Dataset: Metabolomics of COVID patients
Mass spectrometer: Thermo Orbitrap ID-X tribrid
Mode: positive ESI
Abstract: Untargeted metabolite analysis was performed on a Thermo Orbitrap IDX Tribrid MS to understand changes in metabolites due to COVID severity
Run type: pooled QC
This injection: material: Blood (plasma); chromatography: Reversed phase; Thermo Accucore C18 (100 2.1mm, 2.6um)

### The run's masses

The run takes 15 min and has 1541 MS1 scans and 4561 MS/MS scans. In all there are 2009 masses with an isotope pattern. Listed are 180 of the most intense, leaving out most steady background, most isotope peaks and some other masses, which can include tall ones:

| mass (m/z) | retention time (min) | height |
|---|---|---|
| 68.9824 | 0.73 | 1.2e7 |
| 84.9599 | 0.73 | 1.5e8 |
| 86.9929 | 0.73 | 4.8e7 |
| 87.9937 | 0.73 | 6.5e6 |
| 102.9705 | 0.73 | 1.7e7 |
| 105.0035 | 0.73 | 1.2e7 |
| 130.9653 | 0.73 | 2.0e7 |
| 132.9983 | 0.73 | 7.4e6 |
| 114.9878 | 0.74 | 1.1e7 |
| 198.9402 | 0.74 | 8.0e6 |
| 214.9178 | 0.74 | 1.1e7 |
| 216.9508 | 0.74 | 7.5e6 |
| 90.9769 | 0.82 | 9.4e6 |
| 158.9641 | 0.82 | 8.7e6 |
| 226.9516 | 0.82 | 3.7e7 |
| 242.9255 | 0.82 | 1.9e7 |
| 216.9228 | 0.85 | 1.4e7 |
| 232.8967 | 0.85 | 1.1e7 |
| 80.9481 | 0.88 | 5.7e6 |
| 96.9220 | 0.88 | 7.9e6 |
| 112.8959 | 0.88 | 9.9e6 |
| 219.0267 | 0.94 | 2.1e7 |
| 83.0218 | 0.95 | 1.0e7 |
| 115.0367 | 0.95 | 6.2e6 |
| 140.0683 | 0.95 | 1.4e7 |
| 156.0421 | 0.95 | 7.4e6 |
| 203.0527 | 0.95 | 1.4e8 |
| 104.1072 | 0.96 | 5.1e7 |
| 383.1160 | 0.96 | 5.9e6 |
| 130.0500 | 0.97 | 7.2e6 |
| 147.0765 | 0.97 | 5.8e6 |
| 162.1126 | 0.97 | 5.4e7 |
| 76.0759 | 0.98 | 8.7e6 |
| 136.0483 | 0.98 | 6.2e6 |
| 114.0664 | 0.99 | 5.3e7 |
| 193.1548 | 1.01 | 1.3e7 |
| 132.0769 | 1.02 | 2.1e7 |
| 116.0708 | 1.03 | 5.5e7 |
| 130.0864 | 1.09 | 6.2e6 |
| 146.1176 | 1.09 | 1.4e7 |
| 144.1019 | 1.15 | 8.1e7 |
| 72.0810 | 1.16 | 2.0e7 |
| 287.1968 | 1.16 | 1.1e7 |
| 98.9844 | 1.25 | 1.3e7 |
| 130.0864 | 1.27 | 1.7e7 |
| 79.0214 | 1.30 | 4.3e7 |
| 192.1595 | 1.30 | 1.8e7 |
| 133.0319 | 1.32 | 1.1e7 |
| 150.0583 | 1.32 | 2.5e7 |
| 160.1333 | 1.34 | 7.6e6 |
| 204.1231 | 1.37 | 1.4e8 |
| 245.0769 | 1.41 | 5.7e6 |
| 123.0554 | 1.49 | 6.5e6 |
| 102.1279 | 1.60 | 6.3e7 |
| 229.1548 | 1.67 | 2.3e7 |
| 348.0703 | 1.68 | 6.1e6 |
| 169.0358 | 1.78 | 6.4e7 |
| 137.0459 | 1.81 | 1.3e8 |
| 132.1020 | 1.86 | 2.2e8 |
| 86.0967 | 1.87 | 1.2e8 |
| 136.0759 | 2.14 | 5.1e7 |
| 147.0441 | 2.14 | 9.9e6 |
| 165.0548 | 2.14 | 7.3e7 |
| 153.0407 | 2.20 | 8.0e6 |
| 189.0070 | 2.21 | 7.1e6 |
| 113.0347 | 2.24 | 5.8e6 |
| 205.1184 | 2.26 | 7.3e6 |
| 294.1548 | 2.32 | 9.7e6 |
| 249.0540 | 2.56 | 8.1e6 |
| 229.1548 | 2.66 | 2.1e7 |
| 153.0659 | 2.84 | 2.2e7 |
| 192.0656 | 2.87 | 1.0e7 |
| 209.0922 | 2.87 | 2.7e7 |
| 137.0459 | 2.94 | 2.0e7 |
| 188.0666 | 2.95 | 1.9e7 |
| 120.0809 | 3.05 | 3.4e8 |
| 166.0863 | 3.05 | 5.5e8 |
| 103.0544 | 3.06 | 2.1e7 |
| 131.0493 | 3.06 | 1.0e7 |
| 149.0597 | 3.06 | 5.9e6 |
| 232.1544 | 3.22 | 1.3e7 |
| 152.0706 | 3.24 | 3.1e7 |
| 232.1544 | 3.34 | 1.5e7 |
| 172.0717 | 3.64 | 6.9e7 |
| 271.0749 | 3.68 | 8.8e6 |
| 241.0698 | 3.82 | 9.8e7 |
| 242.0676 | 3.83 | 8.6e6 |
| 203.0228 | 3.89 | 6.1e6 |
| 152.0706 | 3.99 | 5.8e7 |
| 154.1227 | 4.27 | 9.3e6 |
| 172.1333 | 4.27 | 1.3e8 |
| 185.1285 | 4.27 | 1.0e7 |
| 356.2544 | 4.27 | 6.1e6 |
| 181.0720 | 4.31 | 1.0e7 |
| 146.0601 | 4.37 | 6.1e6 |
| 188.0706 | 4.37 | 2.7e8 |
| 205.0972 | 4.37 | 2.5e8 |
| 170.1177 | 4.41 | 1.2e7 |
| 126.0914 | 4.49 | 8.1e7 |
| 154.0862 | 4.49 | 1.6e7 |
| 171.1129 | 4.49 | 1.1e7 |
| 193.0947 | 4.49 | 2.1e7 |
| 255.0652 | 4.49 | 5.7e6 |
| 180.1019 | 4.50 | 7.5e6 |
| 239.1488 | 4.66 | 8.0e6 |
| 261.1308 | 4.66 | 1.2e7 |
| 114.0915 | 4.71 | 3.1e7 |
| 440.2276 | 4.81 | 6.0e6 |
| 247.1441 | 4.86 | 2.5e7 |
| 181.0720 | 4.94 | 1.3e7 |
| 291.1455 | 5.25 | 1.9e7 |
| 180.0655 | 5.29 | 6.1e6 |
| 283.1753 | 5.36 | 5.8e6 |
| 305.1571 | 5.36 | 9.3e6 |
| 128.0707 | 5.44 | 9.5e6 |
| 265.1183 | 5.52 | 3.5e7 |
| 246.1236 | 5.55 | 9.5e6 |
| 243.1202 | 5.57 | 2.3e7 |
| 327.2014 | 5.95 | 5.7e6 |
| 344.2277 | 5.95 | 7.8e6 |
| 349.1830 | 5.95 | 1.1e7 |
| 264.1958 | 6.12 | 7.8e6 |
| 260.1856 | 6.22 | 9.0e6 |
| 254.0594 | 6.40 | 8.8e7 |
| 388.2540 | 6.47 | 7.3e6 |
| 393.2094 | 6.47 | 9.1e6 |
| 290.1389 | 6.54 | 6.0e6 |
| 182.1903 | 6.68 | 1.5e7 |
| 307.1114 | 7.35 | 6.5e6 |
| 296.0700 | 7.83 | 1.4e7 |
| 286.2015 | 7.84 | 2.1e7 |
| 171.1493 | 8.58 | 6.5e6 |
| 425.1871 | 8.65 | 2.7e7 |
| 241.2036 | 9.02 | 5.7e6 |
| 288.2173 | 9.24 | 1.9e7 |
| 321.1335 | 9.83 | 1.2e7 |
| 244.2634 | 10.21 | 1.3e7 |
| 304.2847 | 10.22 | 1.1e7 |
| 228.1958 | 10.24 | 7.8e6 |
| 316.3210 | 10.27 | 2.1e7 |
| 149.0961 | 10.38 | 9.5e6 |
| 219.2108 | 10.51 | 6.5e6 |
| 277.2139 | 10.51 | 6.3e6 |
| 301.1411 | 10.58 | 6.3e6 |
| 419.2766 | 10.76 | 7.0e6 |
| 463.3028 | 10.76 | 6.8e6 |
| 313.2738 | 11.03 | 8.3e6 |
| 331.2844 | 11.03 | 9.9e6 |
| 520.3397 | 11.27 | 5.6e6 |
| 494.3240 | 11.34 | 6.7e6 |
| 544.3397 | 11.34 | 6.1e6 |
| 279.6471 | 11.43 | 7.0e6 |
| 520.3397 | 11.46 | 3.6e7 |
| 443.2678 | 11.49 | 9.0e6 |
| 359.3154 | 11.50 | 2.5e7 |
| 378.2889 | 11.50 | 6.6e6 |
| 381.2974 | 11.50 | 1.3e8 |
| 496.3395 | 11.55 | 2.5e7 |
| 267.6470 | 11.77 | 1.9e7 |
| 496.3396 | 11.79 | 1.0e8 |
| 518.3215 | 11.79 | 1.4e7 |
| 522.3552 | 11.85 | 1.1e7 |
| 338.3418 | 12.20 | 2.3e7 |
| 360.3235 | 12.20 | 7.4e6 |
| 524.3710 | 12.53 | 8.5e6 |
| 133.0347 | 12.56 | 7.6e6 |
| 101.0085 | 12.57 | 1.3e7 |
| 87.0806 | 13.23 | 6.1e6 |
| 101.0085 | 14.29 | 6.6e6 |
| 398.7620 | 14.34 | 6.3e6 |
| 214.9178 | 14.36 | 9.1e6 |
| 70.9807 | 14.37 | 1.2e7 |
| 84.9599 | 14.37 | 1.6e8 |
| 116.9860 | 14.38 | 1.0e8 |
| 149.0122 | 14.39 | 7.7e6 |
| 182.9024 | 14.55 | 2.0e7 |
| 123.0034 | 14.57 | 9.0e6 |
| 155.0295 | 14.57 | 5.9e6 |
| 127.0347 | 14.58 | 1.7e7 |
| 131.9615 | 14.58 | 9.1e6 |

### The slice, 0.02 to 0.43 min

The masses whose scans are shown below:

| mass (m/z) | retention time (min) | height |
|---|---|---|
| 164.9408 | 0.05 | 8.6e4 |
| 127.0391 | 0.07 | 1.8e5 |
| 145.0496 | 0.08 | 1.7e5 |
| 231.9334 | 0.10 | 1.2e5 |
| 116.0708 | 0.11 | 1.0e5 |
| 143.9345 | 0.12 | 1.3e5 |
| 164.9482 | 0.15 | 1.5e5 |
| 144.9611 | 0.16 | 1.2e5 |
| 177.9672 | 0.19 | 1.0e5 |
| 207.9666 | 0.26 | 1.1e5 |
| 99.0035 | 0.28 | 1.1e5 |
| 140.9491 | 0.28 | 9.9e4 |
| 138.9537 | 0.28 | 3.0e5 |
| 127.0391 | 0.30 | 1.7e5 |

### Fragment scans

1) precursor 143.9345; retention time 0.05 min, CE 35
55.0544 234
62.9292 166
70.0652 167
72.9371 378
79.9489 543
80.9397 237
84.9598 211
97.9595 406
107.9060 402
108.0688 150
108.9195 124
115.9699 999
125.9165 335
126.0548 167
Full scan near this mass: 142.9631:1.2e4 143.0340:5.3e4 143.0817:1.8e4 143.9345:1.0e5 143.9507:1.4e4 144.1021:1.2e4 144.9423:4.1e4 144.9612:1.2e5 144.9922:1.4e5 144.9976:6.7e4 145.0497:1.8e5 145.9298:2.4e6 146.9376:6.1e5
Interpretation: Reads as inorganic or metal-containing ion. Confidence 0.80.

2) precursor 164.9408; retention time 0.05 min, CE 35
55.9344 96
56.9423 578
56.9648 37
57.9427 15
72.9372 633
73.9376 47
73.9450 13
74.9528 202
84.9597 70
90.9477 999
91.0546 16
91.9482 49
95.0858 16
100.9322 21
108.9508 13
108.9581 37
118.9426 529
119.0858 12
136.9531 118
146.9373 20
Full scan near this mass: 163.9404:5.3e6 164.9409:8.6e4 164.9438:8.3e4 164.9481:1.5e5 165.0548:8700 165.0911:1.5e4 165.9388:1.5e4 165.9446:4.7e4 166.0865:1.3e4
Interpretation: Reads as inorganic or metal-containing ion. Confidence 0.80. The spectrum may be mixed.

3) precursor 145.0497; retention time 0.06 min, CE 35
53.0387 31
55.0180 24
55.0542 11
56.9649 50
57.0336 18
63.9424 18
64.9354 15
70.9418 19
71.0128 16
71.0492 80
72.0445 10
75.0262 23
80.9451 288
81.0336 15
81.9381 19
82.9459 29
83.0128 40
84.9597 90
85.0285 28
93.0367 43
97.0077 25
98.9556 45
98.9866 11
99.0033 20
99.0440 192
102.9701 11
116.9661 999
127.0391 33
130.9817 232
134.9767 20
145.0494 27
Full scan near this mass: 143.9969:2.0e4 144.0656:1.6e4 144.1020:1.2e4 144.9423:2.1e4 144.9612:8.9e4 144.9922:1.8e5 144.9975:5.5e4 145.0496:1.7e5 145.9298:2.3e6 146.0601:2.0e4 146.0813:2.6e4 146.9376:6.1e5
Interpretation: Tentative composition C6H9O4+. The call may need more than this one scan. Some main peaks are unassigned, so the spectrum may be mixed. The spectrum may be mixed.

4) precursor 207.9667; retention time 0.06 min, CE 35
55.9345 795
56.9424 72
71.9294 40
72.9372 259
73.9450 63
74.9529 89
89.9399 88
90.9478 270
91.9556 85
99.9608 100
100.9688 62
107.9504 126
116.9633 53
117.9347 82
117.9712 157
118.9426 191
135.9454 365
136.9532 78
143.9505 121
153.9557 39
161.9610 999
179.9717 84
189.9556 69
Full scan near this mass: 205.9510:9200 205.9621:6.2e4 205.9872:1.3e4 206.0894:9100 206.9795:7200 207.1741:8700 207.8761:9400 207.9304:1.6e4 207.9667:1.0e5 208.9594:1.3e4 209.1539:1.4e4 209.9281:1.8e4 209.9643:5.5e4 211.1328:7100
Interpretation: Reads as inorganic or metal-containing ion. Confidence 0.80.

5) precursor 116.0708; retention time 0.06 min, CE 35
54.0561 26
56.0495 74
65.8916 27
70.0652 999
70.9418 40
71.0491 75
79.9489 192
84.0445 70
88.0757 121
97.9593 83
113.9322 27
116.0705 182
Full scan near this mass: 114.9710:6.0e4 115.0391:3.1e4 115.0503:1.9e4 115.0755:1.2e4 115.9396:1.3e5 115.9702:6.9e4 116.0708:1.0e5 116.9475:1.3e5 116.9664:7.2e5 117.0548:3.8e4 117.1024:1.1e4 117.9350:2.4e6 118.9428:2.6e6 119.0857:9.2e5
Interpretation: The ion is C5H10NO2+. Confidence 0.97. Likely class: Carboxylic acids and derivatives.
Assigned peaks:
  m/z 56.0495 C3H6N+ loss of C2H4O2
  m/z 70.0652 C4H8N+ loss of CH2O2
  m/z 71.0491 C4H7O+ loss of CH3NO
  m/z 84.0445 C4H6NO+ loss of CH4O
  m/z 88.0757 C4H10NO+ loss of CO
  m/z 116.0705 precursor

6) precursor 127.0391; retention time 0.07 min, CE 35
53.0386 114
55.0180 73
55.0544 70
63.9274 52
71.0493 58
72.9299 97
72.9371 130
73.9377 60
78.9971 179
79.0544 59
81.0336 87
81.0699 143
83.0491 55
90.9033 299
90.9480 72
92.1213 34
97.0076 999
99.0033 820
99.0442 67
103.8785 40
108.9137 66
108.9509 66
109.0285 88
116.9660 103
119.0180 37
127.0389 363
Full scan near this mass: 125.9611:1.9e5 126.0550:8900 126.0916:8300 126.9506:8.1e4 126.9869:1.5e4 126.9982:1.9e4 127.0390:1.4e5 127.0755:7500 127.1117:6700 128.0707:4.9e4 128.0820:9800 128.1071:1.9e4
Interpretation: Tentative composition C6H7O3+. Some main peaks are unassigned, so the spectrum may be mixed. The spectrum may be mixed.

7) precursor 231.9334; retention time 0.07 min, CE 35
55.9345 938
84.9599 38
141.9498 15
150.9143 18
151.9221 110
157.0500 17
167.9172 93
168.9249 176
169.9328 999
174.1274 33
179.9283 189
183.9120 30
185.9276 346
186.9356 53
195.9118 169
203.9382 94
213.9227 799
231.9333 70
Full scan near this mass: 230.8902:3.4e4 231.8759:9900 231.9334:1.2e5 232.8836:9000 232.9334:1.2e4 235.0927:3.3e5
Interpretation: Reads as inorganic or metal-containing ion. Confidence 0.80.

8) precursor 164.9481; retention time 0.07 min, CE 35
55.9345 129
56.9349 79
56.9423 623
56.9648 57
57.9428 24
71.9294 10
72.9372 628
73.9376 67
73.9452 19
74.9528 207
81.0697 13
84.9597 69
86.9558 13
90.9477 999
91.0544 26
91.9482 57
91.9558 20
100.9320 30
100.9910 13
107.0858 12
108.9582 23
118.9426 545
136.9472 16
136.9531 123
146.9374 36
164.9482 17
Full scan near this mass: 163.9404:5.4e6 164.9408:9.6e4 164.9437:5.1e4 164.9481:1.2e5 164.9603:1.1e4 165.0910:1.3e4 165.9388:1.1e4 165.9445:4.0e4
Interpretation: Reads as inorganic or metal-containing ion. Confidence 0.80. The spectrum may be mixed.

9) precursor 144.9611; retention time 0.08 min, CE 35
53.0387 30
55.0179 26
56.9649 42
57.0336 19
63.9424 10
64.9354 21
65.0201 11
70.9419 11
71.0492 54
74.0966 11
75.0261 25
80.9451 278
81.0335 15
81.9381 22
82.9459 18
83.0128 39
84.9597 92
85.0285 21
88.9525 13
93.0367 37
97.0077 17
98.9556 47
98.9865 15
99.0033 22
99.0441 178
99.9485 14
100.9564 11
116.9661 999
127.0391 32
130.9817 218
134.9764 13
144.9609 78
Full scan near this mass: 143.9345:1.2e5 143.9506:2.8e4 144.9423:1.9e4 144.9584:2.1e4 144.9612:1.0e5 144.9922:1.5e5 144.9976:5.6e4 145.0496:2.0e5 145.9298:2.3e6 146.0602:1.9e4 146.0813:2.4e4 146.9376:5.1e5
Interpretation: Reads as inorganic or metal-containing ion. Confidence 0.80. The spectrum may be mixed.

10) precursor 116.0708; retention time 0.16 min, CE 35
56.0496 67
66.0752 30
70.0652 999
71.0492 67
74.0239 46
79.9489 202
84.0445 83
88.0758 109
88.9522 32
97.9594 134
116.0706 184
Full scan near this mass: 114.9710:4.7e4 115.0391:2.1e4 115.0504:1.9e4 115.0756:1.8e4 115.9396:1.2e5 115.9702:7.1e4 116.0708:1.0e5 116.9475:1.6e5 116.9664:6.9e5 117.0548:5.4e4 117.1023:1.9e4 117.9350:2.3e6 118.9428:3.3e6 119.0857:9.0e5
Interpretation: The ion is C5H10NO2+. Confidence 0.98.
Assigned peaks:
  m/z 56.0496 C3H6N+ loss of C2H4O2
  m/z 70.0652 C4H8N+ loss of CH2O2
  m/z 71.0492 C4H7O+ loss of CH3NO
  m/z 74.0239 C2H4NO2+ loss of C3H6
  m/z 84.0445 C4H6NO+ loss of CH4O
  m/z 88.0758 C4H10NO+ loss of CO
  m/z 116.0706 precursor

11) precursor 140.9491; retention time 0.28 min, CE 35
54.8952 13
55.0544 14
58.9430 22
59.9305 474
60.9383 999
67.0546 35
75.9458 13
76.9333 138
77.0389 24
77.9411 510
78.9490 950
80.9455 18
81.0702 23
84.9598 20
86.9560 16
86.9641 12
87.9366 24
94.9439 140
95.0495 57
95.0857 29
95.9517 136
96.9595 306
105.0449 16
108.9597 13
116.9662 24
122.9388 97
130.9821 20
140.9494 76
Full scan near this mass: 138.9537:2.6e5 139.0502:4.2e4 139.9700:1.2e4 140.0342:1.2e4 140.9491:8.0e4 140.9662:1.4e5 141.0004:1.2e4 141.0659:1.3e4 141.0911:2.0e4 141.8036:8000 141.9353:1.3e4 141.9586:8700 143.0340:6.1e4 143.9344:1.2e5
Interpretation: Reads as inorganic or metal-containing ion. Confidence 0.80. The spectrum may be mixed.

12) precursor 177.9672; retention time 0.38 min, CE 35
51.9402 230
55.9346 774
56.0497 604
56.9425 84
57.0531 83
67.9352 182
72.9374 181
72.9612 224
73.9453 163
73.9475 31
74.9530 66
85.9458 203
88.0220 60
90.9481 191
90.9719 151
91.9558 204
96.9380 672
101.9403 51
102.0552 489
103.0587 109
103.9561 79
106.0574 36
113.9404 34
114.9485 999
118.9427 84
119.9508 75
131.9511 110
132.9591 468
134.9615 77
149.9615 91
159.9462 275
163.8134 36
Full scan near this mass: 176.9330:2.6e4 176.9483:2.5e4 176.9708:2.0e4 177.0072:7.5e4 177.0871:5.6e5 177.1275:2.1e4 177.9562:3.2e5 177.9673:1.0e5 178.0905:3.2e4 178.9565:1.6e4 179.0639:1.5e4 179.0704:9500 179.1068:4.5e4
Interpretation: Reads as inorganic or metal-containing ion. Confidence 0.80. The spectrum may be mixed.

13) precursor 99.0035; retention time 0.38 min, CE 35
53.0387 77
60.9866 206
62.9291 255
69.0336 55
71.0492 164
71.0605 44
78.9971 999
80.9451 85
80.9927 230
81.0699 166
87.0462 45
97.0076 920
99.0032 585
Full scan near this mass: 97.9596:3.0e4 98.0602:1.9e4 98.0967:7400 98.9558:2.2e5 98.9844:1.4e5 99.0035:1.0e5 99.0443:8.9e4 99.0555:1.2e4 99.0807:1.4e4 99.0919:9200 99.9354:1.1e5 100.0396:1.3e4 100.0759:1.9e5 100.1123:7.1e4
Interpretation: Neutral losses: HF to 78.9971. No confident formula. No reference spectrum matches. The spectrum may be mixed.

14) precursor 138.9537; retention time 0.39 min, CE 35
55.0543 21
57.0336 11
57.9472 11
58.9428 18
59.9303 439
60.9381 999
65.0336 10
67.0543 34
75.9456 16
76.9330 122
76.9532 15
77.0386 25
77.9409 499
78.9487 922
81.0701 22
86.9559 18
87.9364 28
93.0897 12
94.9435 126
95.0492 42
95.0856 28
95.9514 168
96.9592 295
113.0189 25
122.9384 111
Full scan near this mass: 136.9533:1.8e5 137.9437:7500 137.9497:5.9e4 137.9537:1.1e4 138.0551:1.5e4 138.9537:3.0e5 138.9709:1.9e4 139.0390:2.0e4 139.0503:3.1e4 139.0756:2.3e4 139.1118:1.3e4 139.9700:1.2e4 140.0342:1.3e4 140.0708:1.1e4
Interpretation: Reads as inorganic or metal-containing ion. Confidence 0.80.

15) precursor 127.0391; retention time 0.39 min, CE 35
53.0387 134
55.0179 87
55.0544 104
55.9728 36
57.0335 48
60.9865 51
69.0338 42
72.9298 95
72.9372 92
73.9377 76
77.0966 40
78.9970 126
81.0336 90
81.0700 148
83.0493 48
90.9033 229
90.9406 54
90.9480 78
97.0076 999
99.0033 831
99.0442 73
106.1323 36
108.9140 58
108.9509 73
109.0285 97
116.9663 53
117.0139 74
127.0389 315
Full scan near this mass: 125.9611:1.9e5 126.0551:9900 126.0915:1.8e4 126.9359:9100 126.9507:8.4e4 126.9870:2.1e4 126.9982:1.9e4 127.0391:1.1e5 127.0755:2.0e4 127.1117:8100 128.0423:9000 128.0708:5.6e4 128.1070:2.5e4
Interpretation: Tentative composition C6H7O3+. Some main peaks are unassigned, so the spectrum may be mixed. The spectrum may be mixed.

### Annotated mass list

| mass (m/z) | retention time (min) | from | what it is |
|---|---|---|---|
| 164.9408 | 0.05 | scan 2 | probably an inorganic or metal-containing ion |
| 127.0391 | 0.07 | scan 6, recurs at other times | tentatively C6H7O3+ (the spectrum may be mixed) (perhaps background, or a peak's tail) |
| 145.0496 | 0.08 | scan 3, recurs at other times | tentatively C6H9O4+ (the spectrum may be mixed) (perhaps background, or a peak's tail) |
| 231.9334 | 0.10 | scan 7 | probably an inorganic or metal-containing ion |
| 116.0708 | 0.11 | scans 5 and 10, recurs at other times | C5H10NO2+ (perhaps background, or a peak's tail) |
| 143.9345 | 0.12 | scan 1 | probably an inorganic or metal-containing ion |
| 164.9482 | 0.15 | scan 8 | probably an inorganic or metal-containing ion |
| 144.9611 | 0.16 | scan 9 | probably an inorganic or metal-containing ion |
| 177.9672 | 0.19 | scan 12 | probably an inorganic or metal-containing ion |
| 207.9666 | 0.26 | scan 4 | probably an inorganic or metal-containing ion |
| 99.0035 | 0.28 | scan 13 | unknown |
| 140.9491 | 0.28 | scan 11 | probably an inorganic or metal-containing ion |
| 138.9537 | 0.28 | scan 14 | probably an inorganic or metal-containing ion |
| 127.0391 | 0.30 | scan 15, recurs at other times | tentatively C6H7O3+ (the spectrum may be mixed) (perhaps background, or a peak's tail) |